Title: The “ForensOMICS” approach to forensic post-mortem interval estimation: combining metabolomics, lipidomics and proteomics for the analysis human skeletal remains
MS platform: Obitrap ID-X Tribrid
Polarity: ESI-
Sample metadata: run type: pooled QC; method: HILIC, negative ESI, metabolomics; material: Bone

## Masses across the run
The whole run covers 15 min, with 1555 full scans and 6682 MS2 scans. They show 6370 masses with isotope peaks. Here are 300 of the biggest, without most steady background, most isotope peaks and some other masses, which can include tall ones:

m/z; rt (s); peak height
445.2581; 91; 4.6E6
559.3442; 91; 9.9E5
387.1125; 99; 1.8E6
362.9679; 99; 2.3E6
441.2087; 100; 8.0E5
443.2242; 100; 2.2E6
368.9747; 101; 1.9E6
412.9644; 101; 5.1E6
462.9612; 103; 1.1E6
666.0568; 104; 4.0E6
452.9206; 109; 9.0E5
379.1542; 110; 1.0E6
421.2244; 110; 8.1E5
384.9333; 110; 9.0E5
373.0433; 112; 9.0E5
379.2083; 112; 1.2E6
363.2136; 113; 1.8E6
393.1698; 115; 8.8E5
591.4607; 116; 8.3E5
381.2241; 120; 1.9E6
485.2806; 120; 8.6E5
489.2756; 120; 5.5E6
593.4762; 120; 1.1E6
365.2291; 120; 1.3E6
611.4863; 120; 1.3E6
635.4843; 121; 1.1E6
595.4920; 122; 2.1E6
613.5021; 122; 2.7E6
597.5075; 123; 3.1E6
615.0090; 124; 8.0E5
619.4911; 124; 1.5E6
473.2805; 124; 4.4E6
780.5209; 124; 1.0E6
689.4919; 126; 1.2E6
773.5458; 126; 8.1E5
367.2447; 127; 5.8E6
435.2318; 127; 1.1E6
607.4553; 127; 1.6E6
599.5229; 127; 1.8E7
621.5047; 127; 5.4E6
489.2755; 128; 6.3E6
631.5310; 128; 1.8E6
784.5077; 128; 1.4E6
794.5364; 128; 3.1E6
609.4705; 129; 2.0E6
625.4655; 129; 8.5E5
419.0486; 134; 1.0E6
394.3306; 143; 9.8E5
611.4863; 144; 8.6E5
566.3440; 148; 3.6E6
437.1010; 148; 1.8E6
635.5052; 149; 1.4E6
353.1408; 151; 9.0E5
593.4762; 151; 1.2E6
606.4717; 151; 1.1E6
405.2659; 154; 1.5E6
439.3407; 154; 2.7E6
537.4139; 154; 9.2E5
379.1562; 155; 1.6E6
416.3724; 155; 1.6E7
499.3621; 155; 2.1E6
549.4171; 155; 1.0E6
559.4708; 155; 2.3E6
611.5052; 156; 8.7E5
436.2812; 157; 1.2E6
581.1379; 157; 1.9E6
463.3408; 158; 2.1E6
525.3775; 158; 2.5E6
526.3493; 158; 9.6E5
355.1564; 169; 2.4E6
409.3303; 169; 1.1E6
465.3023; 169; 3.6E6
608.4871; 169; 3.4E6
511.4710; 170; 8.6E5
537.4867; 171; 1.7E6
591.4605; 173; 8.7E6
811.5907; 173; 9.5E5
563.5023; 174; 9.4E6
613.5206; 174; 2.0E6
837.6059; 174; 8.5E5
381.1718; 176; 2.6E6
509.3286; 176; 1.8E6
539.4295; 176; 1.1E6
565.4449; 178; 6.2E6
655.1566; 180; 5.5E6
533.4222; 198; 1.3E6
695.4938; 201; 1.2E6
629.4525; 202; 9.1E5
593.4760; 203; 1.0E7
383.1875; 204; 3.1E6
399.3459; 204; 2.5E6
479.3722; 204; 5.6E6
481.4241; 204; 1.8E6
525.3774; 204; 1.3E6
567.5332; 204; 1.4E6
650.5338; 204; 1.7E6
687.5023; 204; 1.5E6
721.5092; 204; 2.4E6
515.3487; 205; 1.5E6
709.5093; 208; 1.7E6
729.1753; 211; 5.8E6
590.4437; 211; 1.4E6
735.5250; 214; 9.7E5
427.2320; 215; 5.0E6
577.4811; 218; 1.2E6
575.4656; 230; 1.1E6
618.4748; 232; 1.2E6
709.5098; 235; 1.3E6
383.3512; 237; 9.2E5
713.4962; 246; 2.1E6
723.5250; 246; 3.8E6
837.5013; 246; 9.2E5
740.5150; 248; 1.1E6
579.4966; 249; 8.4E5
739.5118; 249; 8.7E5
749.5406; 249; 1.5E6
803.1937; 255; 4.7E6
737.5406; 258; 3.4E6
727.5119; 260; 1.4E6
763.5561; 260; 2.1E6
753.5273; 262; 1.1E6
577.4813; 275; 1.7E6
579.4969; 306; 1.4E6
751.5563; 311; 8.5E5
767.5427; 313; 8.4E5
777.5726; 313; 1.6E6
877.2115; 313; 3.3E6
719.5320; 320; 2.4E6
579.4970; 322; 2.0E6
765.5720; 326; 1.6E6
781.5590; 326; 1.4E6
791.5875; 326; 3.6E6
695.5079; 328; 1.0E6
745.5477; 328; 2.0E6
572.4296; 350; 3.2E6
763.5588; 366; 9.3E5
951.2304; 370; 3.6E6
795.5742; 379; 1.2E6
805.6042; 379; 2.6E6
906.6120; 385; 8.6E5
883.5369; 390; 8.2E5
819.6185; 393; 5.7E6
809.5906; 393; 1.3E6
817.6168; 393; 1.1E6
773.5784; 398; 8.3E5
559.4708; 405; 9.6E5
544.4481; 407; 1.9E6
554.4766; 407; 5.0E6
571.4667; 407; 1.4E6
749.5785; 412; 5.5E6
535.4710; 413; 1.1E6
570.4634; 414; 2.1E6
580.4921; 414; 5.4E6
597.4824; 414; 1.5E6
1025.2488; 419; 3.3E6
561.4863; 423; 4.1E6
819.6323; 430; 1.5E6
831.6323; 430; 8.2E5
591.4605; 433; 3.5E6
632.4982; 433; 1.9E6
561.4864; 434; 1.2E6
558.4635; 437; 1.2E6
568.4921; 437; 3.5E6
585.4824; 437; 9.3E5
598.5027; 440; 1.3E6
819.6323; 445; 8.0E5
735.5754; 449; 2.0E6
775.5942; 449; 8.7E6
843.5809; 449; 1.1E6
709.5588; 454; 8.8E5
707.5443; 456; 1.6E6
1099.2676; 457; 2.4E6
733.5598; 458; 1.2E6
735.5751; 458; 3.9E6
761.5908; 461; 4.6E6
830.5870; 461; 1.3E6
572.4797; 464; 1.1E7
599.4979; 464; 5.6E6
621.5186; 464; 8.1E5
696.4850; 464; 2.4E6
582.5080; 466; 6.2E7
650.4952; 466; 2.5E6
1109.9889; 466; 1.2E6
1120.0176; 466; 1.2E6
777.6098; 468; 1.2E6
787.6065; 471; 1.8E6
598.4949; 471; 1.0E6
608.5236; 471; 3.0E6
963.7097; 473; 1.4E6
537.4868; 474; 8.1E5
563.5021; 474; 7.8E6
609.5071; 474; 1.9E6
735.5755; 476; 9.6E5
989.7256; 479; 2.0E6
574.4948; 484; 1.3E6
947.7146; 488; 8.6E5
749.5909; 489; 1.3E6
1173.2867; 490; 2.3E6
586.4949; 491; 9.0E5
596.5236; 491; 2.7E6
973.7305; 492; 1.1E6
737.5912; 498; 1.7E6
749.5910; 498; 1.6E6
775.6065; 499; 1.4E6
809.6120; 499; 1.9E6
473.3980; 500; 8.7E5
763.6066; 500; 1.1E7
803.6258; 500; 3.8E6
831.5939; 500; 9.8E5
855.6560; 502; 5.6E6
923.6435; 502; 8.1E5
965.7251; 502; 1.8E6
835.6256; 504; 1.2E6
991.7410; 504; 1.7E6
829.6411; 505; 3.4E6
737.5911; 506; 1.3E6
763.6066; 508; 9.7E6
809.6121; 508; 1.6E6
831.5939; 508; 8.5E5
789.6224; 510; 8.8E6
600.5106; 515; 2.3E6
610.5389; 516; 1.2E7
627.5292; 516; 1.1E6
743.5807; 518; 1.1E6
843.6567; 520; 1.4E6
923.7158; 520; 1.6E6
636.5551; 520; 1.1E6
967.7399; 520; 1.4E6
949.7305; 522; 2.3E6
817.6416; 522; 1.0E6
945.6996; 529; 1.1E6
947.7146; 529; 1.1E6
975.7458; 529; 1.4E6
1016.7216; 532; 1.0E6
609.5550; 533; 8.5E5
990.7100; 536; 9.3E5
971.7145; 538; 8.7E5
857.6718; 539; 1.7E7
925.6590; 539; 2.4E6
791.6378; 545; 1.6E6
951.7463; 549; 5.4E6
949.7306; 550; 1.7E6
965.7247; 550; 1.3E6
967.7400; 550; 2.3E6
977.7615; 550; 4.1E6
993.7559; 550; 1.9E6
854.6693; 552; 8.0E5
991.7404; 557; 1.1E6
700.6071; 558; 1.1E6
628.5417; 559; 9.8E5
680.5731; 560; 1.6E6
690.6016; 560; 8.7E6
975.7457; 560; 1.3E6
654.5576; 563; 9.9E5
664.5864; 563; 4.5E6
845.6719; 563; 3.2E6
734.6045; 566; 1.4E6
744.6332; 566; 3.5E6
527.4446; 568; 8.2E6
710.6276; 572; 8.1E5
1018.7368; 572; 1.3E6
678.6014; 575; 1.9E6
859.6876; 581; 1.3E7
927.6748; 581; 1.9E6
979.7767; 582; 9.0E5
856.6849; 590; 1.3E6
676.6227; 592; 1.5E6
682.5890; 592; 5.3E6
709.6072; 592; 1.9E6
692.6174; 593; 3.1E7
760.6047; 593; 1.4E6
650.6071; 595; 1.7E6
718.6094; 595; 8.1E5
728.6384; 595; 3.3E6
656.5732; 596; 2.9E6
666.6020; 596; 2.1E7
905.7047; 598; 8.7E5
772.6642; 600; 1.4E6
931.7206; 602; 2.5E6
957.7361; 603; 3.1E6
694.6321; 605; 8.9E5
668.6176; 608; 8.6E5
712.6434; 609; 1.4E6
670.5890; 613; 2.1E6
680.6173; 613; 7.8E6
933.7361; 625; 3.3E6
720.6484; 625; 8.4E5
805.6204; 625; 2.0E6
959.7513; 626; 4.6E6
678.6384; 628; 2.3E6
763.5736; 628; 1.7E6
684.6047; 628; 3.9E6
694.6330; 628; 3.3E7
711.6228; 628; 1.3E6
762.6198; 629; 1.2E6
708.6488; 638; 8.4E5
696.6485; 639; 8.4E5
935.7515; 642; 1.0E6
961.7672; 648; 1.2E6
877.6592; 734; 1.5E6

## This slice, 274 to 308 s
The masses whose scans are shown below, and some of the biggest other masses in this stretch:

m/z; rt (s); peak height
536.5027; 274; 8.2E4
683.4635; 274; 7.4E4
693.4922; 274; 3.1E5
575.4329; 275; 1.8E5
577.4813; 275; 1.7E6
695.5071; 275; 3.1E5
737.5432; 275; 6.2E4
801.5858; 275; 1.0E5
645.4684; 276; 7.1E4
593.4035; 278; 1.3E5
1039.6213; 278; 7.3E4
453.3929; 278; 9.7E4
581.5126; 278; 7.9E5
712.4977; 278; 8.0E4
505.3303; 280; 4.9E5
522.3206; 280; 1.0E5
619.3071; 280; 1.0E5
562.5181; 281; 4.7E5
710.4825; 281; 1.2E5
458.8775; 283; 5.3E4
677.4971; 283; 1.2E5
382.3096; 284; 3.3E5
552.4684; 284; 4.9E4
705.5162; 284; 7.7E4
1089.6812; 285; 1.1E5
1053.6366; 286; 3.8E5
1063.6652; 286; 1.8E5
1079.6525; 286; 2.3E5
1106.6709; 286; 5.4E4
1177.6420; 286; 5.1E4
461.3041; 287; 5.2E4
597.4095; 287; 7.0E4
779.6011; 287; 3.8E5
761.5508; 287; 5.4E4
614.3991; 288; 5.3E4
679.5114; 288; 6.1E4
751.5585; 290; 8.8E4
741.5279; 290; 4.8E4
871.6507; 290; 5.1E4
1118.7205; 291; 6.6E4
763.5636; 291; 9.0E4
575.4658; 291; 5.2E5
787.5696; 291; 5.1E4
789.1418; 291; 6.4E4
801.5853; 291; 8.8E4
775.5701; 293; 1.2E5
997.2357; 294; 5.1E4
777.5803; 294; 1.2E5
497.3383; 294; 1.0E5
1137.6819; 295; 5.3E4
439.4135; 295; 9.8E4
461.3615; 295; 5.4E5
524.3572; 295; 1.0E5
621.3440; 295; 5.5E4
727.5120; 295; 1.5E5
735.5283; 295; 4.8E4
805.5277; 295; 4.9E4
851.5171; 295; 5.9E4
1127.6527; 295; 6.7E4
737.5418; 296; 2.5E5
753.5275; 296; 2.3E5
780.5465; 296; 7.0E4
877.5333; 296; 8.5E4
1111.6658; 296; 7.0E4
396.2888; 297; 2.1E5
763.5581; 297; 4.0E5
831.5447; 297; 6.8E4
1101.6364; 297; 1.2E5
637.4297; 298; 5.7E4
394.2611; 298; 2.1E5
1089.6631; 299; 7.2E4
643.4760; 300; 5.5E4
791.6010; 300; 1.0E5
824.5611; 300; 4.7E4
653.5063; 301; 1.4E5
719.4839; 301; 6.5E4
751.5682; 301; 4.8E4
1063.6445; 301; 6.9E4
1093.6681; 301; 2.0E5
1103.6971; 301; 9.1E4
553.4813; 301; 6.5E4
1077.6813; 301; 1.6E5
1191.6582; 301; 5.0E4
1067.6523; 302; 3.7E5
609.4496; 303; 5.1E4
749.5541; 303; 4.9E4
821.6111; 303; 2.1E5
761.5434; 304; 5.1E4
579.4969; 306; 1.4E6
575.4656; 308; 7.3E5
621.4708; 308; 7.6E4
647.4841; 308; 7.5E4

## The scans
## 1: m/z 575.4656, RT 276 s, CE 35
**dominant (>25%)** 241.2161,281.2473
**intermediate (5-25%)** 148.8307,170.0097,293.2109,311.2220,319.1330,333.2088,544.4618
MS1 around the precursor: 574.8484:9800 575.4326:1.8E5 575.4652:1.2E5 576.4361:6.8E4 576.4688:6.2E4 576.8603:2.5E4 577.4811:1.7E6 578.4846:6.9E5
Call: Ion formula probably C36H63O5-. A better scan would help confirm this. The spectrum may be mixed.

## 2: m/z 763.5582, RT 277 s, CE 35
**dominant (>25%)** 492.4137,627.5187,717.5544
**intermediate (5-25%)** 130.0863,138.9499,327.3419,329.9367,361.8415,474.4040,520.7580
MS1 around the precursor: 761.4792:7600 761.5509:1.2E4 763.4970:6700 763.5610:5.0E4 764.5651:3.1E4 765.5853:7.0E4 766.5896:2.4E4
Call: Losses from the precursor: CH2O2 to 717.5544. Ion formula probably C40H80N2O9P-. A better scan would help confirm this.

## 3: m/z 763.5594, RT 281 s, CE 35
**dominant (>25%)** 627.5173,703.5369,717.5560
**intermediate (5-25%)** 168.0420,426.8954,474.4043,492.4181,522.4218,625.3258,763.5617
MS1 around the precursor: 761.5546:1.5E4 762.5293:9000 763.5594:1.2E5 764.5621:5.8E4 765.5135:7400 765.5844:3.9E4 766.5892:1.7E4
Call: Fragment formulas: 703.5369 C38H76N2O7P-, 474.4043 C27H57NO3P-, 168.0420 C4H11NO4P-. Ion formula C40H80N2O9P-; adduct and structure open.

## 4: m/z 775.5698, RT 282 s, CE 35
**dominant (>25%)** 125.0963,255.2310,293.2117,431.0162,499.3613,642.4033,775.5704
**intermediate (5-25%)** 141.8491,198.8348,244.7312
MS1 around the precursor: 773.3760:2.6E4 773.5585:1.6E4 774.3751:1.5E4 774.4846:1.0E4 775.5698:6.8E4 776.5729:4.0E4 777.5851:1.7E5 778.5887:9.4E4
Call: Ion formula C46H79O9-; adduct and structure open. A better scan would help confirm this.

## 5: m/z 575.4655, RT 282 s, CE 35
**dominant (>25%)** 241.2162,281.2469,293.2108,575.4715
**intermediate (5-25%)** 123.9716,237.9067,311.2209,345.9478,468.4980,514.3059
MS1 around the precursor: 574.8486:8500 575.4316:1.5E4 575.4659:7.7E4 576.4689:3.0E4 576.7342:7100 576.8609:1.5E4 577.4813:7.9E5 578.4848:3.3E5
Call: Ion formula probably C36H63O5-. A better scan would help confirm this.

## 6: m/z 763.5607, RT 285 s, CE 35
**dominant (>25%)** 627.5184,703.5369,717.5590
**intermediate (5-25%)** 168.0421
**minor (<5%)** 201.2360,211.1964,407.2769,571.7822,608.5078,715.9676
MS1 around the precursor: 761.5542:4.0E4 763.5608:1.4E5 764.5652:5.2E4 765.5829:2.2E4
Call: Losses from the precursor: C2H4O2 to 703.5369. Ion formula probably C40H80N2O9P-. A better scan would help confirm this.

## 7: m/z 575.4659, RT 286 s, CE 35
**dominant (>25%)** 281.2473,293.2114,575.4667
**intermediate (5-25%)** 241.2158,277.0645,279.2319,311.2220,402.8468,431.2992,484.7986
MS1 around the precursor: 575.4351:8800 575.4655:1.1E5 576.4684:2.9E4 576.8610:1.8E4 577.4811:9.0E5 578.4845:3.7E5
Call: Assigned product ions: 293.2114 C18H29O3-, 281.2473 C18H33O2-. Ion formula probably C36H63O5-. Class: Fatty Acyls.

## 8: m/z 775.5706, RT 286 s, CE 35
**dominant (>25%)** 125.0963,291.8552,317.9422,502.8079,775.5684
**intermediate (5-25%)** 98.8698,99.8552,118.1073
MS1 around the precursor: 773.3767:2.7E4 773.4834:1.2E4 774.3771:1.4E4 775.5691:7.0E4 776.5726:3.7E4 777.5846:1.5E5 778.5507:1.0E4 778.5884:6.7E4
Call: Ion formula C46H79O9-; adduct and structure open. A better scan would help confirm this. Some main peaks are unassigned, so the spectrum may be mixed.

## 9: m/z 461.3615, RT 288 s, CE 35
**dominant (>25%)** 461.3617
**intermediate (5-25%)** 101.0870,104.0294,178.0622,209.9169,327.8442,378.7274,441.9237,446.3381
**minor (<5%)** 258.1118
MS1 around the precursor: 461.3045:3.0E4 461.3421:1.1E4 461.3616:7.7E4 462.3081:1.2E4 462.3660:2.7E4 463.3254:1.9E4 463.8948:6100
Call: Ion formula C29H49O4-; adduct and structure open. A better scan would help confirm this.

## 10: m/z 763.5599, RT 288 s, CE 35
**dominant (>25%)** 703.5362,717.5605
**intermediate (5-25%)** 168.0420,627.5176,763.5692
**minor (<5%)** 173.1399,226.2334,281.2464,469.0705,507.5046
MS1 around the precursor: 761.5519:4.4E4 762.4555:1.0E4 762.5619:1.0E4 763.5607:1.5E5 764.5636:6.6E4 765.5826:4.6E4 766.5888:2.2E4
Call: Losses from the precursor: C2H4O2 to 703.5362. Ion formula probably C40H80N2O9P-. A better scan would help confirm this.

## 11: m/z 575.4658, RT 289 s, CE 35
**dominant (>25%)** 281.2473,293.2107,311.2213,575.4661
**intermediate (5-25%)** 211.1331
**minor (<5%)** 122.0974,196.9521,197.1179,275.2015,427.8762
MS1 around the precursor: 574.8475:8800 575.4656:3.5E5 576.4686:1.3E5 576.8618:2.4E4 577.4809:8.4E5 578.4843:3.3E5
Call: Assigned product ions: 293.2107 C18H29O3-, 281.2473 C18H33O2-. Ion formula probably C36H63O5-. Class: Fatty Acyls.

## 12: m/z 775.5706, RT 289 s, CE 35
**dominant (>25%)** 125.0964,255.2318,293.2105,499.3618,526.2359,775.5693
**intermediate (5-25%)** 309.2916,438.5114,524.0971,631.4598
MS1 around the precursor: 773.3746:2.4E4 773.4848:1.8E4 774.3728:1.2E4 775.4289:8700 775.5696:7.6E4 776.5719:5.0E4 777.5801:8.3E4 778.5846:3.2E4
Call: Ion formula C46H79O9-; adduct and structure open. A better scan would help confirm this.

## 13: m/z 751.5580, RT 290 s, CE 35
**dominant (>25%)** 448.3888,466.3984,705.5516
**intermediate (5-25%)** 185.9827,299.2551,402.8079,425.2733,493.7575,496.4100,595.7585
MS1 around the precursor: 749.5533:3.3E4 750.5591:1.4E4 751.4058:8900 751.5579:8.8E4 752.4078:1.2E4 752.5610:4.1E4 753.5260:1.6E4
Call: Losses from the precursor: CH2O2 to 705.5516. Peaks explained: 705.5516 C40H73N4O6-, 448.3888 C27H50N3O2-. Ion formula probably C41H75N4O8-.

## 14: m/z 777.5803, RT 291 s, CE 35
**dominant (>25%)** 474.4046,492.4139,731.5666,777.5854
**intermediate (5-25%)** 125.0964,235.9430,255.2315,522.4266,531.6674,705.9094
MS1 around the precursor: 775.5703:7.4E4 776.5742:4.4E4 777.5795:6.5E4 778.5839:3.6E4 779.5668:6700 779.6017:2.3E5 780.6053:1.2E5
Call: Ion formula C46H81O9-; adduct and structure open. A better scan would help confirm this.

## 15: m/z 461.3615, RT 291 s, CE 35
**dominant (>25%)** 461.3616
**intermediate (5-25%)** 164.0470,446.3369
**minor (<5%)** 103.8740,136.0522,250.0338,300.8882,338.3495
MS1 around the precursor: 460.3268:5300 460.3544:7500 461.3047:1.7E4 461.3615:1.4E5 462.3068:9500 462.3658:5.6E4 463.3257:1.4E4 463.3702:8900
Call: Ion formula probably C29H49O4-. A better scan would help confirm this.

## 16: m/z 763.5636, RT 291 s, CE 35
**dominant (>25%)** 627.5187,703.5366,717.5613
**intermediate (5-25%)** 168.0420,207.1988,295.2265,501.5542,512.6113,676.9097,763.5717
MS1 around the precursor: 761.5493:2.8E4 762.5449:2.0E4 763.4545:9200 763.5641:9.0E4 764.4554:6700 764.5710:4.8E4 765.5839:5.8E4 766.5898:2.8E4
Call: Losses from the precursor: CH2O2 to 717.5613, C2H4O2 to 703.5366. Ion formula probably C40H80N2O9P-. A better scan would help confirm this.

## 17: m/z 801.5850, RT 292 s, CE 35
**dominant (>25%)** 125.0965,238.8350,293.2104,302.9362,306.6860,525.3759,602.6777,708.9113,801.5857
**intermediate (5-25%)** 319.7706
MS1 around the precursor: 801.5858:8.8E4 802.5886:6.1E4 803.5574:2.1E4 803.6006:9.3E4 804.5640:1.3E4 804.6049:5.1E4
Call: Ion formula probably C48H81O9-. A better scan would help confirm this.

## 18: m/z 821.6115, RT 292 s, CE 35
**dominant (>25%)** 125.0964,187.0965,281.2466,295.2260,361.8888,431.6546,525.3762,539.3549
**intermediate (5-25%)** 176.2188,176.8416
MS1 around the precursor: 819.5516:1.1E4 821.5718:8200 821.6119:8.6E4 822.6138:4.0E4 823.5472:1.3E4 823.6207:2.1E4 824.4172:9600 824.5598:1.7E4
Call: Fragment formulas: 539.3549 C30H51O8-, 525.3762 C30H53O7-, 295.2260 C18H31O3-, 281.2466 C18H33O2-, 187.0965 C9H15O4-, 125.0964 C8H13O-. Ion formula probably C48H85O10-.

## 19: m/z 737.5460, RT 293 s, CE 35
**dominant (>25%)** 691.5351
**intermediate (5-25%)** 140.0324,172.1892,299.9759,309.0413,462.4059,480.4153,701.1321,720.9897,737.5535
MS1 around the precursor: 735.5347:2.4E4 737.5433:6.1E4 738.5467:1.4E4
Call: Losses from the precursor: CH2O2 to 691.5351. Fragment formulas: 691.5351 C39H71N4O6-, 462.4059 C28H52N3O2-. Ion formula probably C40H73N4O8-.

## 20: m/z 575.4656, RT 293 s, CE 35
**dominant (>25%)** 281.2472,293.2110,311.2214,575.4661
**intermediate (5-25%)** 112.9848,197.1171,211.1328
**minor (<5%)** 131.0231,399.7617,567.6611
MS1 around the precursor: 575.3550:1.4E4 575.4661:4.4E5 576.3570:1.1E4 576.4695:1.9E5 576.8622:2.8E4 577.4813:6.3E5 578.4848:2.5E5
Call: Peaks explained: 311.2214 C18H31O4-, 281.2472 C18H33O2-. Ion formula probably C36H63O5-. Class: Fatty Acyls.

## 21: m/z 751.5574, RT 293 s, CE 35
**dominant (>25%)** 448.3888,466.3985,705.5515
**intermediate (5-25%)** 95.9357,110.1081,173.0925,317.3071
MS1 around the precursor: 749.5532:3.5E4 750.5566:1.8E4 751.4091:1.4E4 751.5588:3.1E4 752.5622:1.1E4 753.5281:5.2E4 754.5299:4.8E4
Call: Losses from the precursor: CH2O2 to 705.5515. Assigned ions: 705.5515 C40H73N4O6-, 466.3985 C27H52N3O3-, 448.3888 C27H50N3O2-, 173.0925 C7H13N2O3-. Ion formula probably C41H75N4O8-.

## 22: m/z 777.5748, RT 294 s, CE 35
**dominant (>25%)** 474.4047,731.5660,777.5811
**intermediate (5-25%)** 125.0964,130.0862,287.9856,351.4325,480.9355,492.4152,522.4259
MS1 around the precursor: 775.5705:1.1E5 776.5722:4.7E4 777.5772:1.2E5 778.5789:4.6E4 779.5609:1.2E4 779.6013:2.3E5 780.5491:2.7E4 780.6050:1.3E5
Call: Losses from the precursor: CH2O2 to 731.5660. Ion formula probably C46H79O9-. What was isolated is the M+2 isotope of that ion.

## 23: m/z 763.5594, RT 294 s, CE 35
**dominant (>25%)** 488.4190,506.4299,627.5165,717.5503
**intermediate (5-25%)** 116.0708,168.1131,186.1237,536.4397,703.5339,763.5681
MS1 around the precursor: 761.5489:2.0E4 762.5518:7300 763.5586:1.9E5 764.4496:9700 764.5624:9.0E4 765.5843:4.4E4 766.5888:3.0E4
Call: Losses from the precursor: CH2O2 to 717.5503, C2H4O2 to 703.5339. Ion formula probably C40H80N2O9P-. A better scan would help confirm this.

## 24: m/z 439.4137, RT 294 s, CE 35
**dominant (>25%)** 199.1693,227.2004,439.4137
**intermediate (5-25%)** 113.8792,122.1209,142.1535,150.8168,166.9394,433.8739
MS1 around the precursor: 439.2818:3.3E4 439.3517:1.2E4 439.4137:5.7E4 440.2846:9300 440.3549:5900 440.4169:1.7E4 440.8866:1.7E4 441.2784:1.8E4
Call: Ranked ion formulas (unconfirmed): C28H55O3- 0.48. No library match.

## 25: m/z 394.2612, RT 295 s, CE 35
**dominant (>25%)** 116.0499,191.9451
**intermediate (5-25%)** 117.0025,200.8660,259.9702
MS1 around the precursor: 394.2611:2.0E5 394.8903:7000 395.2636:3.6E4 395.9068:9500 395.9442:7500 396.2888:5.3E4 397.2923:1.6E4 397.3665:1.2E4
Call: Ranked ion formulas (unconfirmed): C19H40NO5S- 0.32. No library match.

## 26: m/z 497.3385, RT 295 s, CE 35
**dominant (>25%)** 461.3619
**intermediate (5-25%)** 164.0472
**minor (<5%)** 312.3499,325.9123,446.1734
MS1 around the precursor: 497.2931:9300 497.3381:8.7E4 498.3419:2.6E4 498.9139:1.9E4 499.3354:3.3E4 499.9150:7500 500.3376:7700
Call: Elutes with scan 9, and together they fit one molecule, C29H50O4, as [M-H]- there and [M+Cl]- here. The ion is then C29H50ClO4-.

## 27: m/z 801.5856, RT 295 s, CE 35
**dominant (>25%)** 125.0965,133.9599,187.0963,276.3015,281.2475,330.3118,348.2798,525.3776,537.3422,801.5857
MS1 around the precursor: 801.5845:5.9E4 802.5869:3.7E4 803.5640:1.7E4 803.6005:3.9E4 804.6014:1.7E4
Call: Ion formula probably C48H81O9-.

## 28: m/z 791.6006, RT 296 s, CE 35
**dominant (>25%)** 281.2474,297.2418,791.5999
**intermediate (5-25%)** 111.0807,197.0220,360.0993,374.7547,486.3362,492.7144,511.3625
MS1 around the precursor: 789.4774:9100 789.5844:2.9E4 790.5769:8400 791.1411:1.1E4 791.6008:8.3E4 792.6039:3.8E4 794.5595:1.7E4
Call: Ion formula probably C47H83O9-. A better scan would help confirm this.

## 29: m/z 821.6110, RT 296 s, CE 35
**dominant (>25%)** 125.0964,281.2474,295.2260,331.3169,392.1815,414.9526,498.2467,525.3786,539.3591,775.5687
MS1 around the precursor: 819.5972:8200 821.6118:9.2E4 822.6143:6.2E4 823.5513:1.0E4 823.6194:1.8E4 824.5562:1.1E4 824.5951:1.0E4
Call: Losses from the precursor: C2H6O to 775.5687. Ion formula probably C48H85O10-.

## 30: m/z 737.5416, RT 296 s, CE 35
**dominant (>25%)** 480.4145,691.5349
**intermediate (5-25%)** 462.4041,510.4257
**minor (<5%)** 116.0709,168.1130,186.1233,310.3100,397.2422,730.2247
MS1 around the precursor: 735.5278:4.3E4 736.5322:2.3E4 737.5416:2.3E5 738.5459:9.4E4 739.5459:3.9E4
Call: Losses from the precursor: CH2O2 to 691.5349. Assigned product ions: 691.5349 C39H71N4O6-, 462.4041 C28H52N3O2-, 397.2422 C19H33N4O5-, 310.3100 C20H40NO-. Ion formula probably C40H73N4O8-.

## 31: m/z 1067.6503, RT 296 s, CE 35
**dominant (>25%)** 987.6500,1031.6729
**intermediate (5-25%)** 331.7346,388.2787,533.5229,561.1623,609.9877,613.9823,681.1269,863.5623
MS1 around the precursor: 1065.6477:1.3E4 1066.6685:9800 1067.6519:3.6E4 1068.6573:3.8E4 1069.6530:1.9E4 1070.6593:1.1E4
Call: Losses from the precursor: HCl to 1031.6729. Formula: undetermined. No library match.

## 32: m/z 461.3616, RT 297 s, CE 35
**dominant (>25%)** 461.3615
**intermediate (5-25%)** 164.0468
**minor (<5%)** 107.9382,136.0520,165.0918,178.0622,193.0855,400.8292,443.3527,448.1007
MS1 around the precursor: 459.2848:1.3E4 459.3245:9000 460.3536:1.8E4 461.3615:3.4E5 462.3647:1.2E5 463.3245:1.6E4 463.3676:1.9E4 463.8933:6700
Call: Comes out with scan 26, and together they fit one molecule, C29H50O4, as [M+Cl]- there and [M-H]- here. That would make the ion C29H49O4-.
Possible structures for C29H50O4 [M-H]- (probability): 0.08 CC1=C(C)C(=O)C2(CCC(C)(O)CCCC(C)CCCC(C)CCCC(C)C)OC2(C)C1=O; 0.08 CC(=O)C12OC(C)(CCCC(C)CCCC(C)CCCC(C)C)CCC1(O)C(=O)C(C)=C2C; 0.04 CC1=C(C)C2(OO)OC(C)(CCCC(C)CCCC(C)CCCC(C)C)CCC2=C(C)C1=O; 0.04 CC1=C(C)C(=O)C2(C)OC(C)(CCCC(C)CCCC(C)CCCC(C)C)CCC2(O)C1=O; 0.03 Alpha-Tocospiro A, CC(=O)C1(O)C(C)=C(C)C(=O)C12CCC(C)(CCCC(C)CCCC(C)CCCC(C)C)O2; 0.73 none of these

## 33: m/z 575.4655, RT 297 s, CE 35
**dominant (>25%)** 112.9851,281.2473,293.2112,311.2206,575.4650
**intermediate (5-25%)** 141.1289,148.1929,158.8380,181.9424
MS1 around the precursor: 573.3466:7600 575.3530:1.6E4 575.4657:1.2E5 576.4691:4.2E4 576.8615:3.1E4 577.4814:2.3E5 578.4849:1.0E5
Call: Fragment formulas: 311.2206 C18H31O4-, 293.2112 C18H29O3-, 281.2473 C18H33O2-. Ion formula C36H63O5-; adduct and structure open. Class: Fatty Acyls.

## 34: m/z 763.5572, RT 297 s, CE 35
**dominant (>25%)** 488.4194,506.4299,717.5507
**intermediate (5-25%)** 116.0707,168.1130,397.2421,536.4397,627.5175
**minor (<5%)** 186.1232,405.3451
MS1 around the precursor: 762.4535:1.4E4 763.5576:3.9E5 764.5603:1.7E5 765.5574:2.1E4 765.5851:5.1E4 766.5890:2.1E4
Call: Losses from the precursor: CH2O2 to 717.5507. Ion formula C40H80N2O9P-; adduct and structure open. A better scan would help confirm this.

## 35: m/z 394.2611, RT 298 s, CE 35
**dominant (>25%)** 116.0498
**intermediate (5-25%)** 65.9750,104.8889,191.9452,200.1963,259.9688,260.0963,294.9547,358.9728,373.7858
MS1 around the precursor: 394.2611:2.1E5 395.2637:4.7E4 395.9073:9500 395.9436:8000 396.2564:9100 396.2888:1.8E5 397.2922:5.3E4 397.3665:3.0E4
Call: Ranked ion formulas (unconfirmed): C19H40NO5S- 0.11; C22H36NO5- 0.11. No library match.

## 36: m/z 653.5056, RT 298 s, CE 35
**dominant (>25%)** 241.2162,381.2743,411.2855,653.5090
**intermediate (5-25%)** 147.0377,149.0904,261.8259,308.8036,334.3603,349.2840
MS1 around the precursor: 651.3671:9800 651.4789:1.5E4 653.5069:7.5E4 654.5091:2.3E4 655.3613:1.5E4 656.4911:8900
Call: Peaks explained: 411.2855 C22H39N2O5-, 381.2743 C21H37N2O4-, 349.2840 C21H37N2O2-, 241.2162 C15H29O2-. C37H69N2O7-; most likely C37H70N2O7 as [M-H]-. No structure assigned. Class: Carboxylic acids and derivatives.
Possible structures for C37H70N2O7 [M-H]- (probability): 0.26 CC(C)CCCCCCCCCCCC(=O)OC(CCCCCCCCCCCC(C)C)CC(=O)NCC(=O)NC(CO)C(=O)O; 0.12 NAGlySer 15:0/17:0, CCCCCCCCCCCCCCC(=O)OC(CCCCCCCC)CCCCCCCC(=O)NCC(=O)NC(CO)C(=O)O; 0.62 none of these

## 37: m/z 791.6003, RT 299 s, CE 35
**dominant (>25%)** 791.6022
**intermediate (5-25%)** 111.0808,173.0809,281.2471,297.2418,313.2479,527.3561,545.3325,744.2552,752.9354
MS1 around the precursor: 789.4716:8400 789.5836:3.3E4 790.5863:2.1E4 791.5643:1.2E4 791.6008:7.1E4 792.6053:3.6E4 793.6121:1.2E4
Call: Ion formula probably C47H83O9-. A better scan would help confirm this.

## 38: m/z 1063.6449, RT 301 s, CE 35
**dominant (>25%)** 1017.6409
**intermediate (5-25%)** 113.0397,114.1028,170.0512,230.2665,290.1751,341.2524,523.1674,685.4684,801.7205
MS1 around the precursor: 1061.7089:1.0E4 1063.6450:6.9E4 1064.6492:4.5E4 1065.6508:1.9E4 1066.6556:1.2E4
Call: Losses from the precursor: CH2O2 to 1017.6409. Formula: undetermined. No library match.

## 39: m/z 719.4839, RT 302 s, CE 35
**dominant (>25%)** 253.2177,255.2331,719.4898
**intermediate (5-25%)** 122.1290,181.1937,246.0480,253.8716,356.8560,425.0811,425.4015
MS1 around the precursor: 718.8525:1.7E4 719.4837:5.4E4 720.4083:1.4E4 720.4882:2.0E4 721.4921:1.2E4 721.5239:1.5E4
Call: Ion formula probably C38H72O10P-.

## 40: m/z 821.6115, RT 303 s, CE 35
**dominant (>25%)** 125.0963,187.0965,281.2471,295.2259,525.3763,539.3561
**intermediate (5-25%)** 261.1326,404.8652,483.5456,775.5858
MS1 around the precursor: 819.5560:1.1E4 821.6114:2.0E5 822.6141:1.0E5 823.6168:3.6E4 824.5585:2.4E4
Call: Fragment formulas: 539.3561 C30H51O8-, 295.2259 C18H31O3-, 125.0963 C8H13O-. Ion formula C48H85O10-; adduct and structure open.

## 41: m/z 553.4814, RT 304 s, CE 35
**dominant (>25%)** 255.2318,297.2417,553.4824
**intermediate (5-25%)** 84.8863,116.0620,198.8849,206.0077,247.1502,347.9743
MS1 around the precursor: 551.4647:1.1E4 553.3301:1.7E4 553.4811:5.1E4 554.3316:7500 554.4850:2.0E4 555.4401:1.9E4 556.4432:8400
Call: Fragments: 297.2417 C18H33O3-, 255.2318 C16H31O2-. Ion formula probably C34H65O5-.

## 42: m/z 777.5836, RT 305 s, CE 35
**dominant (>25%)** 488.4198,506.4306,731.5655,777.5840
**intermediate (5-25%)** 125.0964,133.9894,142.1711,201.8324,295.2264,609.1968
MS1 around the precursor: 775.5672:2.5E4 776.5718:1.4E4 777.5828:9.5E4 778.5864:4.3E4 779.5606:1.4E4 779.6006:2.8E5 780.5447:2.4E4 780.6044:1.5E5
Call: Ion formula C46H81O9-; adduct and structure open. A better scan would help confirm this.

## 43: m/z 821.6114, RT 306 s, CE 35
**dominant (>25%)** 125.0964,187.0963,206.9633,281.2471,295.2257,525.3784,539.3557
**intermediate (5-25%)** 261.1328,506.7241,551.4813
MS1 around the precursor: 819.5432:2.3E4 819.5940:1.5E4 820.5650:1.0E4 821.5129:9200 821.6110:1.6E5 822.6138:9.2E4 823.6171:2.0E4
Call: Ion formula probably C48H85O10-.

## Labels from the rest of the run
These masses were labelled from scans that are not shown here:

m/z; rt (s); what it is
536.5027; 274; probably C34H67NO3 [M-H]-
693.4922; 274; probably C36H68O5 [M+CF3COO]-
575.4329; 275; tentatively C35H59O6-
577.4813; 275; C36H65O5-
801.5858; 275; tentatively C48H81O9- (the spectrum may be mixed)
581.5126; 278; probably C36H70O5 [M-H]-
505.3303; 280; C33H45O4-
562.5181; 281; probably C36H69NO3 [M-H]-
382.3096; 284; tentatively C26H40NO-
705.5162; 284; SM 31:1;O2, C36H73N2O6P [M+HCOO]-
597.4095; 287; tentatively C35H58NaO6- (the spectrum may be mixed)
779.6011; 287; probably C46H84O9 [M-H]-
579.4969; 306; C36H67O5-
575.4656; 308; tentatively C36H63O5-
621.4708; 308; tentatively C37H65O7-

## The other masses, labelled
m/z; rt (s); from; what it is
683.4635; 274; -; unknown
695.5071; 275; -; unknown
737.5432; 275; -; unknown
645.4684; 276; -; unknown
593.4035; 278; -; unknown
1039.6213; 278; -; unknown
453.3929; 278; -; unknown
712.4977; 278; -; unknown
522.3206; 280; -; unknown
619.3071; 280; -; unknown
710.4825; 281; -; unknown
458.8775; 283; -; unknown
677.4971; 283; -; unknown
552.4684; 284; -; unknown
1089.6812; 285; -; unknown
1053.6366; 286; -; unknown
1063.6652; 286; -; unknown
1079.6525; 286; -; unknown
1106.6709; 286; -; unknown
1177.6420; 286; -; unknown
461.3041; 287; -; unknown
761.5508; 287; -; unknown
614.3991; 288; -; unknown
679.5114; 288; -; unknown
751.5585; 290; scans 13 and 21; tentatively C41H75N4O8-
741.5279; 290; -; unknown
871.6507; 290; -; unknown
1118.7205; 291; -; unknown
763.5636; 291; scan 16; tentatively C40H80N2O9P-
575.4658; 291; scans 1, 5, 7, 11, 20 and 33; tentatively C36H63O5- (the spectrum may be mixed)
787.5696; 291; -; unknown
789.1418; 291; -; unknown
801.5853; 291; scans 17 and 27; tentatively C48H81O9-
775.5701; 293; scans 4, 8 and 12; probably C46H79O9-
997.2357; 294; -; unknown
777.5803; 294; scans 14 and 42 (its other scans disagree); probably C46H81O9-
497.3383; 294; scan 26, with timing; probably [M+Cl]- of the molecule that gives 461.3615 (C29H50O4)
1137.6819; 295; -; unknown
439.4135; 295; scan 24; unknown
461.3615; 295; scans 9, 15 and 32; probably C29H50O4 [M-H]-
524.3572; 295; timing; probably [M+NO3]- of the molecule that gives 461.3615 (C29H50O4)
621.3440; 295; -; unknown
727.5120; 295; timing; probably [M+Cl]- of the molecule that gives 737.5418 (tentatively C39H72N4O6)
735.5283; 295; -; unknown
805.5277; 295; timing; probably [M+HCOO+HCOONa]- of the molecule that gives 737.5418 (tentatively C39H72N4O6)
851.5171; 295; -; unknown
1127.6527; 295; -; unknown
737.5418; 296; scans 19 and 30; tentatively C40H73N4O8-, which with 727.5120 and 805.5277 fits [M+HCOO]- of C39H72N4O6
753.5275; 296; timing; probably [M+Cl]- of the molecule that gives 763.5581 (tentatively C39H79N2O7P)
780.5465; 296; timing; probably [M+NO3]- of the molecule that gives 763.5581 (tentatively C39H79N2O7P)
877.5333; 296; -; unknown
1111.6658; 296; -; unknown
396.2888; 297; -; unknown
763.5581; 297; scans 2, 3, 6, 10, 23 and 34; tentatively C40H80N2O9P-, which with 753.5275, 780.5465 and 831.5447 fits [M+HCOO]- of C39H79N2O7P
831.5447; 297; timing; probably [M+HCOO+HCOONa]- of the molecule that gives 763.5581 (tentatively C39H79N2O7P)
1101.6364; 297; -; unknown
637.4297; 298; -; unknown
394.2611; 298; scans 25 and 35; unknown
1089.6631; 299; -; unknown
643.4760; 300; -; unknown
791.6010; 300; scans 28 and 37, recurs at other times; tentatively C47H83O9- (perhaps background, or a peak's tail)
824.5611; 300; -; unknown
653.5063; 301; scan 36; probably C37H70N2O7 [M-H]-
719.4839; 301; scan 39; tentatively C38H72O10P-
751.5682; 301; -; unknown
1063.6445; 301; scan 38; unknown
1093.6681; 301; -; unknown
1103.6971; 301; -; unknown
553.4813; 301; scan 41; tentatively C34H65O5-
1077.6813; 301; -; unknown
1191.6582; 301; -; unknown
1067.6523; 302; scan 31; unknown
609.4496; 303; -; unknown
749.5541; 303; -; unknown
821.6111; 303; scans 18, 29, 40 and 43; tentatively C48H85O10-
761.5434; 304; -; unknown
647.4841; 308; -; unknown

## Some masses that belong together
- At 295 s, 3 masses probably come from one molecule, C29H50O4: 461.3615 [M-H]-, 497.3383 [M+Cl]- and 524.3572 [M+NO3]-.
- At 296 s, 3 masses probably come from one molecule, C39H72N4O6: 737.5418 [M+HCOO]-, 727.5120 [M+Cl]- and 805.5277 [M+HCOO+HCOONa]-.
- At 297 s, 4 masses probably come from one molecule, C39H79N2O7P: 763.5581 [M+HCOO]-, 753.5275 [M+Cl]-, 780.5465 [M+NO3]- and 831.5447 [M+HCOO+HCOONa]-.